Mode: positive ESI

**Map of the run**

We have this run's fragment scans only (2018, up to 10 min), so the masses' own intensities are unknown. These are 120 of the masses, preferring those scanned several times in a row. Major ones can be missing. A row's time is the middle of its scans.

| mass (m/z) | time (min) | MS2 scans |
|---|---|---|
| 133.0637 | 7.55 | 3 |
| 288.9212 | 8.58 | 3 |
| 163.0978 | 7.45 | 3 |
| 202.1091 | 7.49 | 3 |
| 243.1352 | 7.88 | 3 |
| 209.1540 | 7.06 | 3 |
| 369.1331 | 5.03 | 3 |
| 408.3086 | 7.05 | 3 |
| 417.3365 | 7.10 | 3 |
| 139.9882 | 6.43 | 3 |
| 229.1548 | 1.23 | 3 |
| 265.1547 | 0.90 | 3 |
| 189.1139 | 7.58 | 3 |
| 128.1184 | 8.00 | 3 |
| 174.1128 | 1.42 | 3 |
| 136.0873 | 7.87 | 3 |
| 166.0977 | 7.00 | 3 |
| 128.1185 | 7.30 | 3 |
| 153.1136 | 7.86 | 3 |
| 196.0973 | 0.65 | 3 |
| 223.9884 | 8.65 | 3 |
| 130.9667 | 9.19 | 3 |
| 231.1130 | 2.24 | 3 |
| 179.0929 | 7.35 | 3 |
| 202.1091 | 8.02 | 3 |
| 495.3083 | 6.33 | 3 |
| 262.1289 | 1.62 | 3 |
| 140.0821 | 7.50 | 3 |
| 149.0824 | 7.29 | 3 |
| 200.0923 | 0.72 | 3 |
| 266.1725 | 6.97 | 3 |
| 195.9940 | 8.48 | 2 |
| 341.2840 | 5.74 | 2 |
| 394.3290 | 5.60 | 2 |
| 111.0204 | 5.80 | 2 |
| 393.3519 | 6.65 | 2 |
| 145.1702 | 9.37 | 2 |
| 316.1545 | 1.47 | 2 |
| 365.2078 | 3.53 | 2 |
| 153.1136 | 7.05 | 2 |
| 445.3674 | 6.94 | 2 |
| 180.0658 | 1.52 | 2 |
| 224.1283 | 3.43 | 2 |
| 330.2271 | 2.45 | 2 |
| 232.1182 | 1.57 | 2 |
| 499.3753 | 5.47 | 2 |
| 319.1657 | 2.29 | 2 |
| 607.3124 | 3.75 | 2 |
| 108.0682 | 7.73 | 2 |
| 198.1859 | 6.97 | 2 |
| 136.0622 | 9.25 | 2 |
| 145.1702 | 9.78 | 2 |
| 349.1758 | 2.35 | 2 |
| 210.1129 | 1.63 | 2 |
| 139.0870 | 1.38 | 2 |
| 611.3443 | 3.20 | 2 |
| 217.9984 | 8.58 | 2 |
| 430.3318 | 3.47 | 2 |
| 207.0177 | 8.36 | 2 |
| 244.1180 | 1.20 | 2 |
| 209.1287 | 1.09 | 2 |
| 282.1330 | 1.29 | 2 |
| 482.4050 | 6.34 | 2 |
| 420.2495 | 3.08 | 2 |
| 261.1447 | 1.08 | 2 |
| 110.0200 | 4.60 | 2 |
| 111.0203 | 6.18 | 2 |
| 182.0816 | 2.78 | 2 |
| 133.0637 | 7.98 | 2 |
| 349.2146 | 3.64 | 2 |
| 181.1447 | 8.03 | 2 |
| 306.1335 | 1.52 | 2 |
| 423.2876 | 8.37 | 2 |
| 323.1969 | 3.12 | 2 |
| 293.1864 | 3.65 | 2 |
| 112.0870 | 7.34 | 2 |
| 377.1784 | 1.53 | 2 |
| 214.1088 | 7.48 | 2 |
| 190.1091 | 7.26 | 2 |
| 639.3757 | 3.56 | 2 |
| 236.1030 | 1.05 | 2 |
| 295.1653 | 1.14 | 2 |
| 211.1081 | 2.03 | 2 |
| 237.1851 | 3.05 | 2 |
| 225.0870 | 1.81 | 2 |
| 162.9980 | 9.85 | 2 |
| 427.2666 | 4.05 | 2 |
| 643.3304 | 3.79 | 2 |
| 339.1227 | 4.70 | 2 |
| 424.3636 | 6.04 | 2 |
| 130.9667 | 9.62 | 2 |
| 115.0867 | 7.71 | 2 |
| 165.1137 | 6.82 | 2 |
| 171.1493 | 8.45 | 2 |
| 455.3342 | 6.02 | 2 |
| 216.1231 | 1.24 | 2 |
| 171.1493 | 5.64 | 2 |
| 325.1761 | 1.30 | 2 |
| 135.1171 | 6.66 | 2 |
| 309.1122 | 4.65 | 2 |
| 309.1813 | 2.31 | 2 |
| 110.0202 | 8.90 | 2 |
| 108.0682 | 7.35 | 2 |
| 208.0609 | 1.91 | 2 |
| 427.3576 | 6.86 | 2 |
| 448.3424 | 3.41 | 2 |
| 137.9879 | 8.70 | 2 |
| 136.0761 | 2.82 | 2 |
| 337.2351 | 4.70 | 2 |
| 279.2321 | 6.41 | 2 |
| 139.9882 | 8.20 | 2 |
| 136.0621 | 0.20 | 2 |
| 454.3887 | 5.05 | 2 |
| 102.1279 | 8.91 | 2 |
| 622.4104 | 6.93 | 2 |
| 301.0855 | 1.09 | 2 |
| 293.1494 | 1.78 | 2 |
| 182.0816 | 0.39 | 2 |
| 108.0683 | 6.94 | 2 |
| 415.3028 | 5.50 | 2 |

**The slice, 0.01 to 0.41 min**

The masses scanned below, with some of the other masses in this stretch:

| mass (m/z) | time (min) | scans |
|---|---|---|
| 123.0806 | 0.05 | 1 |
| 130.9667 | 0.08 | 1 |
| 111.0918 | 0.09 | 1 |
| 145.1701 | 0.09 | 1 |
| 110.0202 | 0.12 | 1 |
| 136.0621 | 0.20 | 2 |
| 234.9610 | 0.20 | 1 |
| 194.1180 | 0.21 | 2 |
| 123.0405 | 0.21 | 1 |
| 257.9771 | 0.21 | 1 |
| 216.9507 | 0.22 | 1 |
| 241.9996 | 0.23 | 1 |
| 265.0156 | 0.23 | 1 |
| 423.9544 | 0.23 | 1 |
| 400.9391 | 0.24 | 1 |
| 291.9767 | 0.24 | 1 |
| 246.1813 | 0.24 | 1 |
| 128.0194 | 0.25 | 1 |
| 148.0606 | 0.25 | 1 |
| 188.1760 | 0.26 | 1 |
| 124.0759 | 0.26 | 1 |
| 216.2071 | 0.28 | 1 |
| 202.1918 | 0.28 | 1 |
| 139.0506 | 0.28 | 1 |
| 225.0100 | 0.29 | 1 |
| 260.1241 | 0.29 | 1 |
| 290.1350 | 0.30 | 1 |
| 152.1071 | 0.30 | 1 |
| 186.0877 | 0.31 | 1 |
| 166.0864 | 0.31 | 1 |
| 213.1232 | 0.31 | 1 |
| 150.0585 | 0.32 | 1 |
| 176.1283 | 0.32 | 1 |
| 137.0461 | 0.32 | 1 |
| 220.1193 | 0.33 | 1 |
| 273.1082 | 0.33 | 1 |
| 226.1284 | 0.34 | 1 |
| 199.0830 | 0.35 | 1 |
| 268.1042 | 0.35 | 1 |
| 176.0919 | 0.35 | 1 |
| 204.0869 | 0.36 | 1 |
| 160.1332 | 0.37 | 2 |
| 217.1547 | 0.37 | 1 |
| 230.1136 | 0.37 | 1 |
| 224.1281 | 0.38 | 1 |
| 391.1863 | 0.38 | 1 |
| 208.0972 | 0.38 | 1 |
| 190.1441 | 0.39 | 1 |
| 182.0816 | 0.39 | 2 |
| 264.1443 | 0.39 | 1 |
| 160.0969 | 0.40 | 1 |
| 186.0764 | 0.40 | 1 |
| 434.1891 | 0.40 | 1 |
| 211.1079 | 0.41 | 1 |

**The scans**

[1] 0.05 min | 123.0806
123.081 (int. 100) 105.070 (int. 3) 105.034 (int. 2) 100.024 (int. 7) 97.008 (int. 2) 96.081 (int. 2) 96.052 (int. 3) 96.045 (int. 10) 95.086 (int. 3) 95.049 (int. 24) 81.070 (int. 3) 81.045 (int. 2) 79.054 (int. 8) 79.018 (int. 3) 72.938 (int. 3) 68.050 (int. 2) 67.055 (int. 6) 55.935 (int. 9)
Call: Ion C8H11O+, likely [M+H]+ of C8H10O; structure open. (p = 0.95).
Fragment ions: 67.055 C5H7+ loss of C3H4O; 79.018 C5H3O+ loss of C3H8; 79.054 C6H7+ loss of C2H4O; 81.070 C6H9+ loss of C2H2O; 95.049 C6H7O+ loss of C2H4; 95.086 C7H11+ loss of CO; 105.070 C8H9+ loss of H2O; 123.081 C8H11O+ (precursor)
Candidates for C8H10O [M+H]+, with the chance of each: 4-Ethylphenol, CCc1ccc(O)cc1, p=0.12; 2-Ethylphenol, CCc1ccccc1O, p=0.07; 3-Ethylphenol, CCc1cccc(O)c1, p=0.06; 2-Phenylethanol, OCCc1ccccc1, p=0.03; 1-Phenylethanol, CC(O)c1ccccc1, p=0.03; not listed, p=0.69

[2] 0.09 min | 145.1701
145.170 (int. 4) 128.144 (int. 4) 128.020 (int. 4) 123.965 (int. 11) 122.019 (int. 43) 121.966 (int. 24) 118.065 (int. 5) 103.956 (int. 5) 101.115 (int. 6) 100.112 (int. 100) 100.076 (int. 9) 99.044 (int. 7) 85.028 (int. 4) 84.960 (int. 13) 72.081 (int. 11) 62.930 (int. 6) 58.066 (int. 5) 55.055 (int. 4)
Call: Ion C8H21N2+, likely [M+H]+ of C8H20N2; structure open. (p = 0.93). Class: Organonitrogen compounds.
Fragment ions: 58.066 C3H8N+ loss of C5H13N; 72.081 C4H10N+ loss of C4H11N; 100.112 C6H14N+ loss of C2H7N; 128.144 C8H18N+ loss of NH3; 145.170 C8H21N2+ (precursor)

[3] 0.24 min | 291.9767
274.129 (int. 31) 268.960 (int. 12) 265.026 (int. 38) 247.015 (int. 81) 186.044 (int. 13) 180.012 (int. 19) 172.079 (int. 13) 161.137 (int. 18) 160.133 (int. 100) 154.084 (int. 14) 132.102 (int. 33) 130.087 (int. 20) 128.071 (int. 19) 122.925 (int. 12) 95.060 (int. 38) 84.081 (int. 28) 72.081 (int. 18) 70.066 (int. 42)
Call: By mass alone: 84.081 C5H10N+, 72.081 C4H10N+, 70.066 C4H8N+. No confident formula. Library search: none.

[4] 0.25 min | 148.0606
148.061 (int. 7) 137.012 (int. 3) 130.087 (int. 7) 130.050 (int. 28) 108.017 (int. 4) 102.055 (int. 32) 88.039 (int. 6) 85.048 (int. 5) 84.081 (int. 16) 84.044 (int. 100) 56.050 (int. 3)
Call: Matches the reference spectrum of glutamic acid. Formula C5H9NO4, ion [M+H]+, structure C(CC(=O)O)C(N)C(=O)O. A positional isomer or stereoisomer could give the same spectrum.
Fragment ions: 56.050 C3H6N+ loss of C2H4O4; 84.044 C4H6NO+ loss of CH2O2 + H2O; 102.055 C4H8NO2+ loss of CH2O2; 130.050 C5H8NO3+ loss of H2O; 148.061 C5H10NO4+ (precursor)

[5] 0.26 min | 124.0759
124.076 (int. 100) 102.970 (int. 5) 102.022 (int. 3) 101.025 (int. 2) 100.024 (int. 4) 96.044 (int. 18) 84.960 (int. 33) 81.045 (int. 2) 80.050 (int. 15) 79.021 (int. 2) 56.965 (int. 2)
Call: Ion C7H10NO+, likely [M+H]+ of C7H9NO; structure open.

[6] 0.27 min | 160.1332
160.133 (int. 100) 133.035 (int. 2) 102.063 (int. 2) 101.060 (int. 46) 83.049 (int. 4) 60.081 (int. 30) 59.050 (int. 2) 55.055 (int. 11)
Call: Ion formula C8H18NO2+; adduct and structure open. (p = 1.00).
Fragment ions: 55.055 C4H7+ loss of C4H11NO2; 60.081 C3H10N+ loss of C5H8O2; 83.049 C5H7O+; 101.060 C5H9O2+ loss of C3H9N; 160.133 C8H18NO2+ (precursor)

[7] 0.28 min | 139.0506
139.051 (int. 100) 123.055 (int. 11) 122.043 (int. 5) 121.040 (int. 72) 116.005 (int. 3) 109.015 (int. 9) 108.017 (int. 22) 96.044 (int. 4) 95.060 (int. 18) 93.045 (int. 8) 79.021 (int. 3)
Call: Likely Urocanic acid, O=C(O)C=Cc1cnc[nH]1 (C6H6N2O2, [M+H]+). (p = 0.88).
Fragment ions: 93.045 C5H5N2+ loss of CH2O2; 95.060 C5H7N2+ loss of CO2; 96.044 C5H6NO+ loss of HNCO; 109.015 C5H3NO2+•; 121.040 C6H5N2O+ loss of H2O; 139.051 C6H7N2O2+ (precursor)
Candidates for C6H6N2O2 [M+H]+, with the chance of each: Urocanic acid, O=C(O)C=Cc1cnc[nH]1, p=0.88; not listed, p=0.12

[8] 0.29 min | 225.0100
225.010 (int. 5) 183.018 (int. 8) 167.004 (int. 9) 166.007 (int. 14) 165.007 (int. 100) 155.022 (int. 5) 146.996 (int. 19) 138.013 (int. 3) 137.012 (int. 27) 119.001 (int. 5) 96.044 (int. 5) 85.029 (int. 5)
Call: Tentative composition C7H10KN2O2S+. (p = 0.85).
Fragment ions: 85.029 C4H5O2+ loss of C3H5KN2S; 96.044 C5H6NO+ loss of C2H4KNOS; 119.001 C4H4KN2+ loss of C3H6O2S; 137.012 C4H6KN2O+ loss of C3H4OS; 146.996 C5H4KN2O+ loss of C2H6OS; 155.022 C4H8KN2O2+ loss of C3H2S; 165.007 C5H6KN2O2+ loss of C2H4S; 167.004 C5H8KN2S+ loss of C2H2O2; 225.010 C7H10KN2O2S+ (precursor)

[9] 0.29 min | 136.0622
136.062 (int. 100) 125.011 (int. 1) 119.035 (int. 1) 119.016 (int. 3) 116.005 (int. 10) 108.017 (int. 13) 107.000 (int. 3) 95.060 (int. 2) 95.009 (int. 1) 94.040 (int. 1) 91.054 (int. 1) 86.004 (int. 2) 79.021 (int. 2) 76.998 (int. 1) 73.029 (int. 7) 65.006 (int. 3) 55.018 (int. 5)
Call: Tentative composition C5H6N5+. This scan alone may not settle the call.

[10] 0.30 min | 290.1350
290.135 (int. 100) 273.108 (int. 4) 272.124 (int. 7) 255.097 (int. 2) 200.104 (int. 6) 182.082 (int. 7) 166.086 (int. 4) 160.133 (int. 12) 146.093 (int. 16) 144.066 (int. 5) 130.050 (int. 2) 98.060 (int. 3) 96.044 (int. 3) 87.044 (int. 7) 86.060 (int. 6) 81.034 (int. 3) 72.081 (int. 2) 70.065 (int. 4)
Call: Tentative composition C11H20N3O6+. (p = 0.77).
Fragment ions: 70.065 C4H8N+; 72.081 C4H10N+; 81.034 C5H5O+; 86.060 C4H8NO+; 87.044 C4H7O2+; 96.044 C5H6NO+ loss of C6H14N2O5; 98.060 C5H8NO+ loss of C6H12N2O5; 130.050 C5H8NO3+ loss of C6H12N2O3; 144.066 C6H10NO3+ loss of C5H10N2O3; 146.093 C5H12N3O2+ loss of C6H8O4; 160.133 C8H18NO2+ loss of C3H2N2O4; 166.086 C9H12NO2+ loss of C2H8N2O4; 182.082 C9H12NO3+ loss of C2H8N2O3; 200.104 C8H14N3O3+ loss of C3H6O3; 255.097 C11H15N2O5+ loss of H2O + NH3; 272.124 C11H18N3O5+ loss of H2O; 273.108 C11H17N2O6+ loss of NH3; 290.135 C11H20N3O6+ (precursor)

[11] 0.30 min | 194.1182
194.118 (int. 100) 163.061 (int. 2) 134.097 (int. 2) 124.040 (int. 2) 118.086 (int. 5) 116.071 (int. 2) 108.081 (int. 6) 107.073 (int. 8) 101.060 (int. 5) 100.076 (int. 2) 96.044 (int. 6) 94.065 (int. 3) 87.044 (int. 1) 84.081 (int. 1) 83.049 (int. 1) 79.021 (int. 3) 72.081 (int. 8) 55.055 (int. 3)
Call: Tentative composition C11H16NO2+. (p = 0.90).
Fragment ions: 55.055 C4H7+ loss of C7H9NO2; 72.081 C4H10N+ loss of C7H6O2; 83.049 C5H7O+ loss of C6H9NO; 84.081 C5H10N+ loss of C6H6O2; 87.044 C4H7O2+ loss of C7H9N; 94.065 C6H8N+ loss of C5H8O2; 96.044 C5H6NO+ loss of C6H10O; 100.076 C5H10NO+ loss of C6H6O; 101.060 C5H9O2+ loss of C6H7N; 107.073 C7H9N+•; 108.081 C7H10N+ loss of C4H6O2; 116.071 C5H10NO2+ loss of C6H6; 118.086 C5H12NO2+ loss of C6H4; 124.040 C6H6NO2+ loss of C5H10; 134.097 C9H12N+ loss of C2H4O2; 194.118 C11H16NO2+ (precursor)
Candidates for C11H16NO2 [M]+, with the chance of each: 5-(1-methylpyridin-1-ium-2-yl)pentanoic acid, C[n+]1ccccc1CCCCC(=O)O, p=0.11; not listed, p=0.89

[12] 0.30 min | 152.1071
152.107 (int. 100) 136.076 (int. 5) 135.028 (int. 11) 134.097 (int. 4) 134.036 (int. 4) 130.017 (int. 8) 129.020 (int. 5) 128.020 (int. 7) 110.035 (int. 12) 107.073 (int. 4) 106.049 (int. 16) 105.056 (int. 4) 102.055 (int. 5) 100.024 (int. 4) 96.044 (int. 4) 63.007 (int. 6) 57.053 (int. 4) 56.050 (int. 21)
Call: Ion C9H14NO+, likely [M+H]+ of C9H13NO; structure open.

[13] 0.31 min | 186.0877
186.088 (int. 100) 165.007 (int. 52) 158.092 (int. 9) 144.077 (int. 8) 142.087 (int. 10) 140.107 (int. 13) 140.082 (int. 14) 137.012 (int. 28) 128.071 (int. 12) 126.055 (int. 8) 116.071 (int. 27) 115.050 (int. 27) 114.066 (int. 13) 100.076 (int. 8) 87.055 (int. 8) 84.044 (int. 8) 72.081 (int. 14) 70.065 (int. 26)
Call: Tentative composition C7H12N3O3+. (p = 0.56).
Fragment ions: 70.065 C4H8N+ loss of C3H4N2O3; 72.081 C4H10N+ loss of C3H2N2O3; 84.044 C4H6NO+ loss of C3H6N2O2; 87.055 C3H7N2O+ loss of C4H5NO2; 100.076 C5H10NO+ loss of C2H2N2O2; 114.066 C4H8N3O+ loss of C3H4O2; 115.050 C4H7N2O2+ loss of C3H5NO; 116.071 C5H10NO2+ loss of C2H2N2O; 126.055 C6H8NO2+ loss of CH4N2O; 128.071 C6H10NO2+ loss of CH2N2O; 140.082 C6H10N3O+ loss of CH2O2; 144.077 C5H10N3O2+ loss of C2H2O; 158.092 C6H12N3O2+ loss of CO; 186.088 C7H12N3O3+ (precursor)

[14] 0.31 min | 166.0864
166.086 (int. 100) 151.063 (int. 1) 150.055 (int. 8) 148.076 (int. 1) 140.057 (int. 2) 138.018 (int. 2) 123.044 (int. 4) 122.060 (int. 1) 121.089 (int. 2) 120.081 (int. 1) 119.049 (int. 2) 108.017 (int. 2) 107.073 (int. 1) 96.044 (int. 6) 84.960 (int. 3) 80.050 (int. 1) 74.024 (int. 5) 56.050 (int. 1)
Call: Ion C9H12NO2+, likely [M+H]+ of C9H11NO2; structure open. (p = 0.73).
Fragment ions: 56.050 C3H6N+ loss of C6H6O2; 74.024 C2H4NO2+ loss of C7H8; 80.050 C5H6N+ loss of C4H6O2; 96.044 C5H6NO+ loss of C4H6O; 107.073 C7H9N+•; 119.049 C8H7O+ loss of CH5NO; 120.081 C8H10N+ loss of CH2O2; 121.089 C8H11N+•; 122.060 C7H8NO+ loss of C2H4O; 123.044 C7H7O2+ loss of C2H5N; 148.076 C9H10NO+ loss of H2O; 150.055 C8H8NO2+ loss of CH4; 151.063 C8H9NO2+•; 166.086 C9H12NO2+ (precursor)
Candidates for C9H11NO2 [M+H]+, with the chance of each: 4-(Dimethylamino)benzoic acid, CN(C)c1ccc(C(=O)O)cc1, p=0.27; not listed, p=0.73

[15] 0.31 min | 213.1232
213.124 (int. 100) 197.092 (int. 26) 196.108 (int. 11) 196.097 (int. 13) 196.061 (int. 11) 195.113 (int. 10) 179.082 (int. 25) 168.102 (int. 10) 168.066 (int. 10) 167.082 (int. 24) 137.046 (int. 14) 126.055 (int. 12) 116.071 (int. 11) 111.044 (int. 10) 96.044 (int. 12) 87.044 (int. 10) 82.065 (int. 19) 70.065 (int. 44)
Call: Ion C10H17N2O3+, likely [M+H]+ of C10H16N2O3; structure open. (p = 0.81).
Fragment ions: 70.065 C4H8N+ loss of C6H9NO3; 82.065 C5H8N+ loss of C5H9NO3; 87.044 C4H7O2+ loss of C6H10N2O; 96.044 C5H6NO+ loss of C5H11NO2; 111.044 C6H7O2+ loss of C4H10N2O; 116.071 C5H10NO2+ loss of C5H7NO; 126.055 C6H8NO2+ loss of C4H9NO; 167.082 C8H11N2O2+ loss of C2H6O; 168.066 C8H10NO3+ loss of C2H7N; 168.102 C9H14NO2+ loss of CH3NO; 179.082 C9H11N2O2+; 195.113 C10H15N2O2+ loss of H2O; 196.097 C10H14NO3+ loss of NH3; 197.092 C9H13N2O3+ loss of CH4; 213.124 C10H17N2O3+ (precursor)
Candidates for C10H16N2O3 [M+H]+, with the chance of each: Pro-Pro, O=C(O)C1CCCN1C(=O)C1CCCN1, p=0.18; not listed, p=0.82

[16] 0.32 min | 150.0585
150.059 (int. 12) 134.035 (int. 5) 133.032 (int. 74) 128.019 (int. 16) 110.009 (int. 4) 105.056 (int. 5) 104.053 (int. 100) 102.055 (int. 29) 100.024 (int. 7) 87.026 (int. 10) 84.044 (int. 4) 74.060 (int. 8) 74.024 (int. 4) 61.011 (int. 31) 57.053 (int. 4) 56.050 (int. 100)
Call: [M+H]+ of Methionine (C5H11NO2S); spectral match. CSCCC(N)C(=O)O Isomers are not excluded.
Fragment ions: 56.050 C3H6N+ loss of C2H6O2S; 61.011 C2H5S+ loss of C3H7NO2; 74.024 C2H4NO2+ loss of C3H8S; 74.060 C3H8NO+ loss of C2H4OS; 84.044 C4H6NO+; 87.026 C4H7S+ loss of CH5NO2; 102.055 C4H8NO2+ loss of CH4S; 104.053 C4H10NS+ loss of CH2O2; 133.032 C5H9O2S+ loss of NH3; 150.059 C5H12NO2S+ (precursor)

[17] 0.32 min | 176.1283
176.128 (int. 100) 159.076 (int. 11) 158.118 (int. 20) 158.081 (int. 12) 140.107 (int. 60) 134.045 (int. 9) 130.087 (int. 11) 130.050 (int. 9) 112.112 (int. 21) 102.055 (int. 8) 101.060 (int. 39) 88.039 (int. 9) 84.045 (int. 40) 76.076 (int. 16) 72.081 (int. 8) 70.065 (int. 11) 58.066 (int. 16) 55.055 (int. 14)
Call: Ion C8H18NO3+, likely [M+H]+ of C8H17NO3; structure open. (p = 0.96).
Fragment ions: 55.055 C4H7+ loss of C4H11NO3; 58.066 C3H8N+ loss of C5H10O3; 70.065 C4H8N+ loss of C4H10O3; 72.081 C4H10N+ loss of C4H8O3; 76.076 C3H10NO+ loss of C5H8O2; 84.045 C4H6NO+; 88.039 C3H6NO2+ loss of C5H12O; 101.060 C5H9O2+ loss of C3H9NO; 102.055 C4H8NO2+ loss of C4H10O; 112.112 C7H14N+ loss of CH2O2 + H2O; 130.087 C6H12NO2+ loss of C2H6O; 140.107 C8H14NO+ loss of 2 H2O; 158.118 C8H16NO2+ loss of H2O; 176.128 C8H18NO3+ (precursor)
Candidates for C8H17NO3 [M+H]+, with the chance of each: 5-(2-hydroxypropylamino)pentanoic acid, CC(O)CNCCCCC(=O)O, p=0.33; 5-(1-hydroxypropan-2-ylamino)pentanoic acid, CC(CO)NCCCCC(=O)O, p=0.06; not listed, p=0.61

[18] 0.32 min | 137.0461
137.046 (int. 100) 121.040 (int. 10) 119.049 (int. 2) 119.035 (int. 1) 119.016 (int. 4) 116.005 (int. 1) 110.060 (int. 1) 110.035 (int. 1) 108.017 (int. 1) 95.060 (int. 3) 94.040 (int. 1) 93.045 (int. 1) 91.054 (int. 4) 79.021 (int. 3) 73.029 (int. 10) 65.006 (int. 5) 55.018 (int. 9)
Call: Ion formula C5H5N4O+; adduct and structure open.

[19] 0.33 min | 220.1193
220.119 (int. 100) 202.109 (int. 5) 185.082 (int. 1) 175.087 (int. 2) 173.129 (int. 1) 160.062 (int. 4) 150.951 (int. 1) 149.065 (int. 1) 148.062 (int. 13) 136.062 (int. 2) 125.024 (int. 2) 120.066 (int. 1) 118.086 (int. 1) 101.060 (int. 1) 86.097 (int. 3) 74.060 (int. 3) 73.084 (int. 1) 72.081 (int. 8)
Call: Ion formula C10H14N5O+; adduct and structure open. (p = 0.98). Class: Imidazopyrimidines.
Fragment ions: 72.081 C4H10N+ loss of C6H4N4O; 74.060 C3H8NO+ loss of C7H6N4; 136.062 C5H6N5+ loss of C5H8O; 148.062 C6H6N5+ loss of C4H8O; 160.062 C7H6N5+ loss of C3H8O; 185.082 C10H9N4+ loss of H2O + NH3; 202.109 C10H12N5+ loss of H2O; 220.119 C10H14N5O+ (precursor)

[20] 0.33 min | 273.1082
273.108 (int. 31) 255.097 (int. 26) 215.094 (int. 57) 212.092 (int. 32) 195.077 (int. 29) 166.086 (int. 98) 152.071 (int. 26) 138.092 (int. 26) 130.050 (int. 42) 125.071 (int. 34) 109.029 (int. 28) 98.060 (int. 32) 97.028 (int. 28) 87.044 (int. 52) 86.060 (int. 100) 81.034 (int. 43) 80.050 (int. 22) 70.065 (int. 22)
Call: Ion C11H17N2O6+, likely [M+H]+ of C11H16N2O6; structure open. (p = 0.84).
Fragment ions: 70.065 C4H8N+; 80.050 C5H6N+ loss of C6H11NO6; 81.034 C5H5O+ loss of C6H12N2O5; 86.060 C4H8NO+ loss of C7H9NO5; 87.044 C4H7O2+ loss of C7H10N2O4; 97.028 C5H5O2+ loss of C6H12N2O4; 98.060 C5H8NO+ loss of C6H9NO5; 109.029 C6H5O2+ loss of C5H12N2O4; 125.071 C6H9N2O+ loss of C5H8O5; 130.050 C5H8NO3+ loss of C6H9NO3; 138.092 C8H12NO+ loss of C3H5NO5; 152.071 C8H10NO2+ loss of C3H7NO4; 166.086 C9H12NO2+ loss of C2H5NO4; 195.077 C9H11N2O3+ loss of C2H6O3; 212.092 C10H14NO4+ loss of CH3NO2; 255.097 C11H15N2O5+ loss of H2O; 273.108 C11H17N2O6+ (precursor)

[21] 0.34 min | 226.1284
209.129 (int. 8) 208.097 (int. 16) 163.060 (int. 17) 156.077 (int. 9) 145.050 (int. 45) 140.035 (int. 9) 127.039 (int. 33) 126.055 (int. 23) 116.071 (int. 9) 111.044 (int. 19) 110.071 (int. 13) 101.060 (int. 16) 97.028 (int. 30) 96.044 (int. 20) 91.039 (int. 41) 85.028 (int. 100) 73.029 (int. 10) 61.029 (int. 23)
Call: Ion formula C8H20NO6+; adduct and structure open. (p = 0.98). Class: Organooxygen compounds.
Fragment ions: 61.029 C2H5O2+ loss of C6H15NO4; 73.029 C3H5O2+; 85.028 C4H5O2+; 91.039 C3H7O3+ loss of C5H13NO3; 97.028 C5H5O2+; 101.060 C5H9O2+; 111.044 C6H7O2+; 127.039 C6H7O3+; 145.050 C6H9O4+; 163.060 C6H11O5+

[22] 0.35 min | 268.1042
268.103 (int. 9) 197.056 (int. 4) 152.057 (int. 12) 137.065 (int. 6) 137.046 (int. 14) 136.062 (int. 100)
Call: Best structure, with high confidence: Adenosine, Nc1ncnc2c1ncn2C1OC(CO)C(O)C1O (C10H13N5O4, [M+H]+). (p = 0.92).
Fragment ions: 136.062 C5H6N5+ protonated adenine; 137.046 C5H5N4O+ loss of C5H9NO3; 152.057 C5H6N5O+ loss of C5H8O3; 197.056 C8H9N2O4+ loss of C2H5N3; 268.103 C10H14N5O4+ (precursor)
Candidates for C10H13N5O4 [M+H]+, with the chance of each: Adenosine, Nc1ncnc2c1ncn2C1OC(CO)C(O)C1O, p=0.92; not listed, p=0.08

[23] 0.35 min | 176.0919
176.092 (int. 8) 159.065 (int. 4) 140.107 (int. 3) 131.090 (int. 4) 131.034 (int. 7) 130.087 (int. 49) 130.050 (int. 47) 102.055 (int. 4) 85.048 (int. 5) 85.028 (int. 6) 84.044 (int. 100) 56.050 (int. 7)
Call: Likely Poly(gamma-ethyl L-glutamate), CCOC(=O)CCC(N)C(=O)O (C7H13NO4, [M+H]+). (p = 0.76). Class: Carboxylic acids and derivatives.
Fragment ions: 56.050 C3H6N+ loss of C4H8O4; 84.044 C4H6NO+ loss of C3H8O3; 85.028 C4H5O2+ loss of C3H9NO2; 102.055 C4H8NO2+ from *CCC(N)C(=O)O; 130.050 C5H8NO3+ loss of C2H6O; 130.087 C6H12NO2+ loss of CH2O2; 131.034 C5H7O4+ loss of C2H7N; 159.065 C7H11O4+ loss of NH3; 176.092 C7H14NO4+ (precursor)
Candidates for C7H13NO4 [M+H]+, with the chance of each: Poly(gamma-ethyl L-glutamate), CCOC(=O)CCC(N)C(=O)O, p=0.76; not listed, p=0.24

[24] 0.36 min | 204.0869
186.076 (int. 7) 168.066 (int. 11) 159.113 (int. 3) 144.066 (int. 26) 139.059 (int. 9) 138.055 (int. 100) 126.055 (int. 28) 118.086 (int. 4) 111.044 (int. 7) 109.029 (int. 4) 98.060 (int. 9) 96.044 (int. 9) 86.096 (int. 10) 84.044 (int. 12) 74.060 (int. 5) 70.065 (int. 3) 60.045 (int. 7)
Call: [M+H-H2O]+ of C8H15NO6; probably N-acetylglucosamine, CC(=O)NC1C(O)OC(CO)C(O)C1O or a near isomer. (p = 0.74).
Fragment ions: 60.045 C2H6NO+ loss of C6H8O4; 74.060 C3H8NO+ loss of C5H6O4; 84.044 C4H6NO+ loss of C4H8O4; 86.096 C5H12N+ loss of C3H2O5; 96.044 C5H6NO+ loss of C3H8O4; 98.060 C5H8NO+ loss of C3H6O4; 111.044 C6H7O2+ loss of C2H7NO3; 126.055 C6H8NO2+ loss of C2H6O3; 138.055 C7H8NO2+; 144.066 C6H10NO3+ loss of C2H4O2; 168.066 C8H10NO3+ loss of 2 H2O; 186.076 C8H12NO4+ loss of H2O
Candidates for C8H15NO6 [M+H-H2O]+, with the chance of each: N-acetylglucosamine, CC(=O)NC1C(O)OC(CO)C(O)C1O, p=0.43; N-Acetyl-D-Mannosamine, CC(=O)NC(C=O)C(O)C(O)C(O)CO, p=0.05; CC(=O)NC1C(O)C(O)OC(CO)C1O, p=0.04; not listed, p=0.48

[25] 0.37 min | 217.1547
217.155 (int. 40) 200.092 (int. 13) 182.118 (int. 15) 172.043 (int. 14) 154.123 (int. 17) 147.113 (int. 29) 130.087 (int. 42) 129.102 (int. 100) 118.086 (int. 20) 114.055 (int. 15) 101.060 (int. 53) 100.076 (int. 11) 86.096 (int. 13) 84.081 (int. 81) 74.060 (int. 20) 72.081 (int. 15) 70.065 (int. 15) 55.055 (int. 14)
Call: Tentatively Lys-C4:0, CCCC(=O)NC(CCCCN)C(=O)O or a related isomer (C10H20N2O3, [M+H]+). (p = 0.56). Class: Carboxylic acids and derivatives.
Fragment ions: 55.055 C4H7+ loss of C6H14N2O3; 70.065 C4H8N+ loss of C6H13NO3; 72.081 C4H10N+ loss of C6H11NO3; 74.060 C3H8NO+ loss of C7H13NO2; 84.081 C5H10N+ loss of C5H11NO3; 86.096 C5H12N+ loss of C5H9NO3; 100.076 C5H10NO+ loss of C5H11NO2; 101.060 C5H9O2+ loss of C5H12N2O; 114.055 C5H8NO2+ loss of C5H13NO; 118.086 C5H12NO2+ loss of C5H9NO; 129.102 C6H13N2O+ loss of C4H8O2; 130.087 C6H12NO2+ loss of C4H9NO; 147.113 C6H15N2O2+ loss of C4H6O; 154.123 C9H16NO+ loss of CH5NO2; 182.118 C10H16NO2+ loss of H2O + NH3; 217.155 C10H21N2O3+ (precursor)

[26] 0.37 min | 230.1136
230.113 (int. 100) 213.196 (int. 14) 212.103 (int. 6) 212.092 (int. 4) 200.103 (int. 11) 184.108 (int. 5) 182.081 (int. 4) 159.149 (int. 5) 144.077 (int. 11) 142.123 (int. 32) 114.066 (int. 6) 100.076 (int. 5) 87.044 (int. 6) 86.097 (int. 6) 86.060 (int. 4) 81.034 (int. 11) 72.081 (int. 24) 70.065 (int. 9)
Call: Tentative composition C9H16N3O4+. (p = 0.88).
Fragment ions: 70.065 C4H8N+ loss of C5H8N2O4; 72.081 C4H10N+ loss of C5H6N2O4; 81.034 C5H5O+ loss of C4H11N3O3; 86.060 C4H8NO+ loss of C5H8N2O3; 86.097 C5H12N+ loss of C4H4N2O4; 87.044 C4H7O2+ loss of C5H9N3O2; 100.076 C5H10NO+ loss of C4H6N2O3; 114.066 C4H8N3O+ loss of C5H8O3; 142.123 C8H16NO+ loss of CN2O3; 144.077 C5H10N3O2+ loss of C4H6O2; 184.108 C8H14N3O2+ loss of CH2O2; 200.103 C8H14N3O3+ loss of CH2O; 212.103 C9H14N3O3+ loss of H2O; 230.113 C9H16N3O4+ (precursor)

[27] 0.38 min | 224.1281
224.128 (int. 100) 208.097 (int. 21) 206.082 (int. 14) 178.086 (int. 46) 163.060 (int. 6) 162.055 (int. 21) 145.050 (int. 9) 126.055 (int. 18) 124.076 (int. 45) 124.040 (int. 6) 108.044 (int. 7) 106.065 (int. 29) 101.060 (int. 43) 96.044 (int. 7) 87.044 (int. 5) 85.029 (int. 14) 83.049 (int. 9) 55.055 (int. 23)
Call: Level 4: C12H18NO3+.
Fragment ions: 55.055 C4H7+ loss of C8H11NO3; 83.049 C5H7O+ loss of C7H11NO2; 85.029 C4H5O2+ loss of C8H13NO; 87.044 C4H7O2+ loss of C8H11NO; 96.044 C5H6NO+ loss of C7H12O2; 101.060 C5H9O2+ loss of C7H9NO; 106.065 C7H8N+ loss of C5H10O3; 108.044 C6H6NO+ loss of C6H12O2; 124.040 C6H6NO2+ loss of C6H12O; 124.076 C7H10NO+ loss of C5H8O2; 126.055 C6H8NO2+ loss of C6H10O; 162.055 C9H8NO2+; 178.086 C10H12NO2+ loss of C2H6O; 208.097 C11H14NO3+ loss of CH4; 224.128 C12H18NO3+ (precursor)

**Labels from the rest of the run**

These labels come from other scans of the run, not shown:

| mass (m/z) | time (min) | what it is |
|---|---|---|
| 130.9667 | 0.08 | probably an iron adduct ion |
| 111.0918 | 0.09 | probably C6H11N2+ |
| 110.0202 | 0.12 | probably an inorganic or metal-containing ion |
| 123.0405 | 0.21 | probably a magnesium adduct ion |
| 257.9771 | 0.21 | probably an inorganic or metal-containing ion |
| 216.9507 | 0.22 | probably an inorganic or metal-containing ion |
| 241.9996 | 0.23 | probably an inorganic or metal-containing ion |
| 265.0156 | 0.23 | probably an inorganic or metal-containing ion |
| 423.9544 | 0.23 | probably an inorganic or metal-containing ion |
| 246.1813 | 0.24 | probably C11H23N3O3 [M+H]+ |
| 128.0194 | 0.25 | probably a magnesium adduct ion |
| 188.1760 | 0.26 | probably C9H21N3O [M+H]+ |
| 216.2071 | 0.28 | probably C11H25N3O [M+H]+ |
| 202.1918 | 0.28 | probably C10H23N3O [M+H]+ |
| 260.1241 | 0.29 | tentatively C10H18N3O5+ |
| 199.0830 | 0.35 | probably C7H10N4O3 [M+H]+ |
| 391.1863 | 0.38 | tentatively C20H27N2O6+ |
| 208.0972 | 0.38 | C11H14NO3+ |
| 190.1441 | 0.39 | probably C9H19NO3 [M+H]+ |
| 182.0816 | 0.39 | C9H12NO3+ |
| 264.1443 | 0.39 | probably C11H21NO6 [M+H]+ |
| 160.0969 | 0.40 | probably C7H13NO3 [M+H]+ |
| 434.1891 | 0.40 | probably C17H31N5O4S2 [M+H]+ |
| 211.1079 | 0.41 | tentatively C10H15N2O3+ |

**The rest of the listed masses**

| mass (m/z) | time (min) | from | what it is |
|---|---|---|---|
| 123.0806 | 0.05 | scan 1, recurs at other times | probably C8H10O [M+H]+ (perhaps background, or a peak's tail) |
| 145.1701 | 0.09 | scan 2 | probably C8H20N2 [M+H]+ |
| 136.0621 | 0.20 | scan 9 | tentatively C5H6N5+ |
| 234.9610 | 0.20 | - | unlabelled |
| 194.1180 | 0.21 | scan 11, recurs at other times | tentatively C11H16NO2+ (perhaps background, or a peak's tail) |
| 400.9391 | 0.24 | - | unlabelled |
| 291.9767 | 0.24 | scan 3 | unlabelled |
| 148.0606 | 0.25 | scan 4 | putatively glutamic acid, C5H9NO4 [M+H]+ |
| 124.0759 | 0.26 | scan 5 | probably C7H9NO [M+H]+ |
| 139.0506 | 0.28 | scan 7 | likely Urocanic acid, C6H6N2O2 [M+H]+ |
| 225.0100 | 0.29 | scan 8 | tentatively C7H10KN2O2S+ |
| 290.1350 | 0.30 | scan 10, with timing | probably [M+NH4]+ of the molecule that gives 273.1082 (C11H16N2O6) |
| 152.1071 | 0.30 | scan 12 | probably C9H13NO [M+H]+ |
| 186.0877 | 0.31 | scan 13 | tentatively C7H12N3O3+ |
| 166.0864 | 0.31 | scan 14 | probably C9H11NO2 [M+H]+ |
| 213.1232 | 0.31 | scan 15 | probably C10H16N2O3 [M+H]+ |
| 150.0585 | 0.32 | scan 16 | putatively Methionine, C5H11NO2S [M+H]+ |
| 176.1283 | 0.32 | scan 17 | probably C8H17NO3 [M+H]+ |
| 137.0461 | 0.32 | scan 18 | probably C5H5N4O+ |
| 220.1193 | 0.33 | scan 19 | C10H14N5O+ |
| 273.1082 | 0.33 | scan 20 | probably C11H16N2O6 [M+H]+ |
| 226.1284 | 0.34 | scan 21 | C8H20NO6+ |
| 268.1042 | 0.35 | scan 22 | Adenosine, C10H13N5O4 [M+H]+ |
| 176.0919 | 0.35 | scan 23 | likely Poly(gamma-ethyl L-glutamate), C7H13NO4 [M+H]+ |
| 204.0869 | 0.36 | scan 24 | likely N-acetylglucosamine or an isomer, C8H15NO6 [M+H-H2O]+ |
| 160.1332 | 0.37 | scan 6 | C8H18NO2+ |
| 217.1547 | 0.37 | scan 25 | tentatively Lys-C4:0 or an isomer, C10H20N2O3 [M+H]+ |
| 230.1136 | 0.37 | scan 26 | tentatively C9H16N3O4+ |
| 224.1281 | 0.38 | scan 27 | C12H18NO3+ |
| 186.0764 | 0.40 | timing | probably [M+H-2H2O]+ of the molecule that gives 204.0869 (likely N-acetylglucosamine or an isomer) |

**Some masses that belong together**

- At 0.33 min, 2 masses probably come from one molecule, C11H16N2O6: 273.1082 [M+H]+ and 290.1350 [M+NH4]+.
- At 0.36 min, 2 masses probably come from one molecule, likely N-acetylglucosamine or an isomer (C8H15NO6): 204.0869 [M+H-H2O]+ and 186.0764 [M+H-2H2O]+.